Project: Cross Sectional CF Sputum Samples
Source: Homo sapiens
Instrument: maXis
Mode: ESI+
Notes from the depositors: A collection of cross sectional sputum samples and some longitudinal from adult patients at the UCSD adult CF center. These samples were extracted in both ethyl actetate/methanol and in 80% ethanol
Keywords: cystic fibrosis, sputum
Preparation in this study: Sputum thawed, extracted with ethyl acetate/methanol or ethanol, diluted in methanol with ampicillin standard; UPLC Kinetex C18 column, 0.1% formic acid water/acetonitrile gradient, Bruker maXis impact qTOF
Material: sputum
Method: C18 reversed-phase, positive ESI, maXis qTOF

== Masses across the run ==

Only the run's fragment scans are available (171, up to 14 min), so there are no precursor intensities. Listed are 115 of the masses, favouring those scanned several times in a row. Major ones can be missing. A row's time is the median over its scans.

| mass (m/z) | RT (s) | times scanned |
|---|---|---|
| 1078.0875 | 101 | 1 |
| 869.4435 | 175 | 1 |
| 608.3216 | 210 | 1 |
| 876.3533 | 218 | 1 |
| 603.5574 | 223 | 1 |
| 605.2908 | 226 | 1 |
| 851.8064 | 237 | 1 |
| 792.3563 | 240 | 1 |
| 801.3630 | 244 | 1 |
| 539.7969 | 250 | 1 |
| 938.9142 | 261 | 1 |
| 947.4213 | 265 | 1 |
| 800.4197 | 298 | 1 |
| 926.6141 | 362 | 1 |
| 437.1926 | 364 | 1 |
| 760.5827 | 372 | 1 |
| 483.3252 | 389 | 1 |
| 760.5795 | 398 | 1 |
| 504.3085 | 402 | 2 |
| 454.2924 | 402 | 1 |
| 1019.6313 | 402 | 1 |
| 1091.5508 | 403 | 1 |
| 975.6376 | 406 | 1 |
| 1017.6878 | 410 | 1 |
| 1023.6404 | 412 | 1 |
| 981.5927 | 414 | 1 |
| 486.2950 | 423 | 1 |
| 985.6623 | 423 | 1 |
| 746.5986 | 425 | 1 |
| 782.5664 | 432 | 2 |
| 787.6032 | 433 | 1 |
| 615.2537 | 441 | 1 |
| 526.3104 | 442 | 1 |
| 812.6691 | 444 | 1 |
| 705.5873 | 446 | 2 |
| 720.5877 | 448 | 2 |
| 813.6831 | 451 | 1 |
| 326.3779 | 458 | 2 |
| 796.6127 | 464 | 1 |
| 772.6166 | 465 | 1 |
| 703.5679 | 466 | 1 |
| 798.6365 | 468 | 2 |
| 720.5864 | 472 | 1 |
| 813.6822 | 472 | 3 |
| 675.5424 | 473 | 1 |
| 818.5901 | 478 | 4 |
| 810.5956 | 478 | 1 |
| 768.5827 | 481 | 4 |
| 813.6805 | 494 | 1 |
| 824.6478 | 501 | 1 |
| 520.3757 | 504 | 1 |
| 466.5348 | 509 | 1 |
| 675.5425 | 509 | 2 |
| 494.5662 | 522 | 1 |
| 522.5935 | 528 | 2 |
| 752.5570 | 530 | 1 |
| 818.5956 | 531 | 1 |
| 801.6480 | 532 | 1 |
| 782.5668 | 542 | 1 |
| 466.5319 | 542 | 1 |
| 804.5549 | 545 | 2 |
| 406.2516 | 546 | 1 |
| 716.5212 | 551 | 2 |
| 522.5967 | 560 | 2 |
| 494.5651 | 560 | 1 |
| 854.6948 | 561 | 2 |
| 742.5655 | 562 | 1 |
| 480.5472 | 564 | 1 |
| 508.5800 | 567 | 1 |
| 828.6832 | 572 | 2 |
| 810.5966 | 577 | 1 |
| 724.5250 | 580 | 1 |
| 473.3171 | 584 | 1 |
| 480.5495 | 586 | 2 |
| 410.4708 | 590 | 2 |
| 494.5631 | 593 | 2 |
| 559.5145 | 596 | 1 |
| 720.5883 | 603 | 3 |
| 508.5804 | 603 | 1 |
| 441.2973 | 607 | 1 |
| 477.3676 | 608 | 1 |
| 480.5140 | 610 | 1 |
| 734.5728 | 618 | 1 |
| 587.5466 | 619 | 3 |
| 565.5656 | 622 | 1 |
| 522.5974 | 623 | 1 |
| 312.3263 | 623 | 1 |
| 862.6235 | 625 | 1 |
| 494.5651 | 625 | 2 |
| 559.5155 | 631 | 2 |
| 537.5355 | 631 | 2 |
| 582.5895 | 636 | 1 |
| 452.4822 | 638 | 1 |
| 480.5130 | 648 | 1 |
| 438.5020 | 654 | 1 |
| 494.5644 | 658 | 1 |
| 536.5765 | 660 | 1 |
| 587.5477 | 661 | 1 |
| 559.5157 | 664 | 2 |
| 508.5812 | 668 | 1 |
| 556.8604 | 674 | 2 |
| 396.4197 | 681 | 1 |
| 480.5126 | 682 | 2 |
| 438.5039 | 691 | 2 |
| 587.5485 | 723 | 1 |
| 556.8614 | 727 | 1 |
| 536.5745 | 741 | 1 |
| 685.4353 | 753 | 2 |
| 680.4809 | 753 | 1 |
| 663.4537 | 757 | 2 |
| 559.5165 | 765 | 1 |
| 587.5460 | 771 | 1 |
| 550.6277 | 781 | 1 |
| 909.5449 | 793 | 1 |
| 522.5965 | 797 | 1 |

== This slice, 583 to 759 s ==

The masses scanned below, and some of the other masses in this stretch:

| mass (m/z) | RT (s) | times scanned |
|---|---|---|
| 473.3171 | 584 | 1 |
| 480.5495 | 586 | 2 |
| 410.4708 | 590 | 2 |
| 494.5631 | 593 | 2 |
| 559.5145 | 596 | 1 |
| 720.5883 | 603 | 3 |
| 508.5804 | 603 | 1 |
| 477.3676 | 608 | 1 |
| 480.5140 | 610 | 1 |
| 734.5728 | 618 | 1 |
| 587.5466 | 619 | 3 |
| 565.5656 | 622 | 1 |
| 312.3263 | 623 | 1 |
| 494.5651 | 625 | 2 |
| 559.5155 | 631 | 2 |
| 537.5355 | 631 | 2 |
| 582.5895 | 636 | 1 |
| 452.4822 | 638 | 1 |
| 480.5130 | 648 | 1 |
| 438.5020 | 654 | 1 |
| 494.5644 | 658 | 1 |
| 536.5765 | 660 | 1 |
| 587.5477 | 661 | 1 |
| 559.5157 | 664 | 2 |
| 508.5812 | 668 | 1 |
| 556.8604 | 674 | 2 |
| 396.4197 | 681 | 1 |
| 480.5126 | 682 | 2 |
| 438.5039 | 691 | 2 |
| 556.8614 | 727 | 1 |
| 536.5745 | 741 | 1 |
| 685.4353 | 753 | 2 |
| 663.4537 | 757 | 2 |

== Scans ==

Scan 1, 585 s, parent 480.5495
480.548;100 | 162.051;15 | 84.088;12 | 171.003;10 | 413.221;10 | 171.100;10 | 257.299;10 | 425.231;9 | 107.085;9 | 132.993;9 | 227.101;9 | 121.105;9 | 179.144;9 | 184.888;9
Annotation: Ion formula probably C33H70N+. This scan alone may not settle the call.

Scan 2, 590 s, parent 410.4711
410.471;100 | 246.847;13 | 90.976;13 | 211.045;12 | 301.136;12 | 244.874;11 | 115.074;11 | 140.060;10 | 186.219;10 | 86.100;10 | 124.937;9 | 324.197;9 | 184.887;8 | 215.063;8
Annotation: Ion formula probably C28H60N+. This scan alone may not settle the call. Much of the strong signal is not assigned to this ion.

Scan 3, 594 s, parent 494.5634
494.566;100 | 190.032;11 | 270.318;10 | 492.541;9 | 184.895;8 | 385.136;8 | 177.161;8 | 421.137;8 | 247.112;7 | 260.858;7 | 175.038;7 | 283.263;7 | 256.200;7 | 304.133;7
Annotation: Ion formula probably C34H72N+. This scan alone may not settle the call.

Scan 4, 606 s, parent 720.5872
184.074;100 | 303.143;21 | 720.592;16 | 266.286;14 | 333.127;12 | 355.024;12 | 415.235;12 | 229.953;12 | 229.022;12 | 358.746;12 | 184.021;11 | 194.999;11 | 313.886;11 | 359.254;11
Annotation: Lipid: PC O-32:0 (C40H82NO7P, [M+H]+).

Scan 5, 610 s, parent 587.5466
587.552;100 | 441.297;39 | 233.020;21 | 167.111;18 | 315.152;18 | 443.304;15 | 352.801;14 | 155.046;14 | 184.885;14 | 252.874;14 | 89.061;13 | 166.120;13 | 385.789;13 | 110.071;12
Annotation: Ion formula probably C36H72N2NaO2+. This ion alone may not settle the call. Much of the strong signal is not assigned to this ion.

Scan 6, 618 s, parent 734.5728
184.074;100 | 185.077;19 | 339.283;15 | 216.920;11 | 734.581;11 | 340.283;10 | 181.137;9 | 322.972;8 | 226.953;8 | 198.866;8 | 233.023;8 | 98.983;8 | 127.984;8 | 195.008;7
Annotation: Level 3: PC 32:0 | C40H80NO8P | [M+H]+.

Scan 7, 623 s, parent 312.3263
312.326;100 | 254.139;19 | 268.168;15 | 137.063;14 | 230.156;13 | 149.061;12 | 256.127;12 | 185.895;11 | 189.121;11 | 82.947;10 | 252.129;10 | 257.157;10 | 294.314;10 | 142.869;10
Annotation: Ion formula probably C20H42NO+. Much of the strong signal is not assigned to this ion.

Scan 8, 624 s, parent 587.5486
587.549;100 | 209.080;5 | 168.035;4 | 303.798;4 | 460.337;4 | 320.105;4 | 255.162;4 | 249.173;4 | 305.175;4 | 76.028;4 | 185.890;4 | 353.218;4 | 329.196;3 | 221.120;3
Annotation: Ion formula probably C36H72N2NaO2+. This ion alone may not settle the call.

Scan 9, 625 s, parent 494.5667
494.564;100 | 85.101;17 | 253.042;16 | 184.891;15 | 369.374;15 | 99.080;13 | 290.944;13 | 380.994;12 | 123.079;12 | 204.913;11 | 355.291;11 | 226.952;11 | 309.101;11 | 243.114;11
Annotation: Ion formula probably C34H72N+. This scan alone may not settle the call. Much of the strong signal is not assigned to this ion.

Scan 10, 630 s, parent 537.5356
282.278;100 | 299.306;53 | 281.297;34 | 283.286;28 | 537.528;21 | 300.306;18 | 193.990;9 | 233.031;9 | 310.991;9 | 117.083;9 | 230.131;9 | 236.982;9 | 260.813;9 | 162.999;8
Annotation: Ion formula probably C34H69N2O2+. Estimated probability 0.67. Class: Fatty Acyls.
Ranked candidates for C34H68N2O2 [M+H]+: N-[2-(hexadecanoylamino)ethyl]hexadecanamide, CCCCCCCCCCCCCCCC(=O)NCCNC(=O)CCCCCCCCCCCCCCC, p=37%; none of these, p=63%

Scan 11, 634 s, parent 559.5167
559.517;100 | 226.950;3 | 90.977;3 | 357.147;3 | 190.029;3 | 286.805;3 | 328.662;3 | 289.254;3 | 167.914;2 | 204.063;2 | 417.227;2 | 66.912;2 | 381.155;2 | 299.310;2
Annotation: Ion formula probably C34H68N2NaO2+. This ion alone may not settle the call.

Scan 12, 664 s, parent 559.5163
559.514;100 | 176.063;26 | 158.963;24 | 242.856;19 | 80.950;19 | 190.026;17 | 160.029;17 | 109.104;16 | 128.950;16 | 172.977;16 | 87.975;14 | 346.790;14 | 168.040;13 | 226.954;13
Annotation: Ion formula probably C34H68N2NaO2+. This ion alone may not settle the call. Much of the strong signal is not assigned to this ion.

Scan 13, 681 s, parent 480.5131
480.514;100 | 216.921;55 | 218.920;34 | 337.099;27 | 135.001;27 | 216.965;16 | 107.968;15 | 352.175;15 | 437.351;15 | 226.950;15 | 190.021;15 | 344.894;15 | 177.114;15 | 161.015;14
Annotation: Ion formula probably C32H66NO+. This scan alone may not settle the call. Much of the strong signal is not assigned to this ion.

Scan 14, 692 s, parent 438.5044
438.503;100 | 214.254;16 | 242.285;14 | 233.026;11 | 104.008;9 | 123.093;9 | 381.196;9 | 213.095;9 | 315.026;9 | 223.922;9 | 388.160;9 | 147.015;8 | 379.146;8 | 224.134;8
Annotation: Ion formula probably C30H64N+.

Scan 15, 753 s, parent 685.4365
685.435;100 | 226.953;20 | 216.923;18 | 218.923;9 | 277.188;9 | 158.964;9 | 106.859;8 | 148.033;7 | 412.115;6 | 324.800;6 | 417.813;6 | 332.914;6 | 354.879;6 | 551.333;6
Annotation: The ion is C42H63NaO4P+. This ion alone may not settle the call.

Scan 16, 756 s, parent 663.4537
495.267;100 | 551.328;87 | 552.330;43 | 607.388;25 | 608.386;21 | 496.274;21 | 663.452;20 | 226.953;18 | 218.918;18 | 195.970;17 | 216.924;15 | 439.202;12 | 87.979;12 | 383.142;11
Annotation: [M+H]+ of C42H63O4P; a weak lead is Tris(2,4-di-tert-butylphenyl)phosphate, CC(C)(C)c1ccc(OP(=O)(Oc2ccc(C(C)(C)C)cc2C(C)(C)C)Oc2ccc(C(C)(C)C)cc2C(C)(C)C)c(C(C)(C)C)c1 or something close to it. Estimated probability 0.57.
Ranked candidates for C42H63O4P [M+H]+: Tris(2,4-di-tert-butylphenyl)phosphate, CC(C)(C)c1ccc(OP(=O)(Oc2ccc(C(C)(C)C)cc2C(C)(C)C)Oc2ccc(C(C)(C)C)cc2C(C)(C)C)c(C(C)(C)C)c1, p=43%; tris(2,5-ditert-butylphenyl) phosphate, CC(C)(C)c1ccc(C(C)(C)C)c(OP(=O)(Oc2cc(C(C)(C)C)ccc2C(C)(C)C)Oc2cc(C(C)(C)C)ccc2C(C)(C)C)c1, p=4%; none of these, p=53%

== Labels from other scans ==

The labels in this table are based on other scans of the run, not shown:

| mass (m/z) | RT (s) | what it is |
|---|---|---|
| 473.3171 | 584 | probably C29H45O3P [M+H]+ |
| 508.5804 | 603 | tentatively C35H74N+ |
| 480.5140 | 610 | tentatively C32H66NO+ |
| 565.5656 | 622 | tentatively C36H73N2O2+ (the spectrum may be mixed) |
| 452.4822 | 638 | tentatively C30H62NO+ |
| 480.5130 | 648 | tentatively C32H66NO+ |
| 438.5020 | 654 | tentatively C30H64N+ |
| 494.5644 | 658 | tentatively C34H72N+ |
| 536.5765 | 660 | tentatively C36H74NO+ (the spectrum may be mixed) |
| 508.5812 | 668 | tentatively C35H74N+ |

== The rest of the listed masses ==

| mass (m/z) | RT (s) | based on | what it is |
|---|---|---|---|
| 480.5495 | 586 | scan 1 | tentatively C33H70N+ |
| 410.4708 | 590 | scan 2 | tentatively C28H60N+ (the spectrum may be mixed) |
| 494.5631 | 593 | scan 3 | tentatively C34H72N+ |
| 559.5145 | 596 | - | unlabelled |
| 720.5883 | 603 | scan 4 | PC O-32:0, C40H82NO7P [M+H]+ |
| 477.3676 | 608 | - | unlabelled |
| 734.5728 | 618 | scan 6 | PC 32:0, C40H80NO8P [M+H]+ |
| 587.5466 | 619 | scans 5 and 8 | tentatively C36H72N2NaO2+ (the spectrum may be mixed) |
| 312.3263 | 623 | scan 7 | tentatively C20H42NO+ (the spectrum may be mixed) |
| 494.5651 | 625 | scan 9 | tentatively C34H72N+ (the spectrum may be mixed) |
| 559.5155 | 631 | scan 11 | tentatively C34H68N2NaO2+ |
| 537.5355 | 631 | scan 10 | tentatively C34H69N2O2+ |
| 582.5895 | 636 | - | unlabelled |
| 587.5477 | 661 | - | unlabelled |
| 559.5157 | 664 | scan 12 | tentatively C34H68N2NaO2+ (the spectrum may be mixed) |
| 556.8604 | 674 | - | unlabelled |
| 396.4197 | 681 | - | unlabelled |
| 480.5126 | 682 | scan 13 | tentatively C32H66NO+ (the spectrum may be mixed) |
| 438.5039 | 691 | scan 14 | tentatively C30H64N+ |
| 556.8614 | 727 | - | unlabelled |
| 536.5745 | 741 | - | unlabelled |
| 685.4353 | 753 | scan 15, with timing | probably [M+Na]+ of the molecule that gives 663.4537 (tentatively Tris(2,4-di-tert-butylphenyl)phosphate or an isomer), usually a lab contaminant |
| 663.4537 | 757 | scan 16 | tentatively Tris(2,4-di-tert-butylphenyl)phosphate or an isomer, C42H63O4P [M+H]+, usually a lab contaminant |

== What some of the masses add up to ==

- At 757 s, 2 masses probably come from one molecule, tentatively Tris(2,4-di-tert-butylphenyl)phosphate or an isomer (C42H63O4P), usually a lab contaminant: 663.4537 [M+H]+ and 685.4353 [M+Na]+.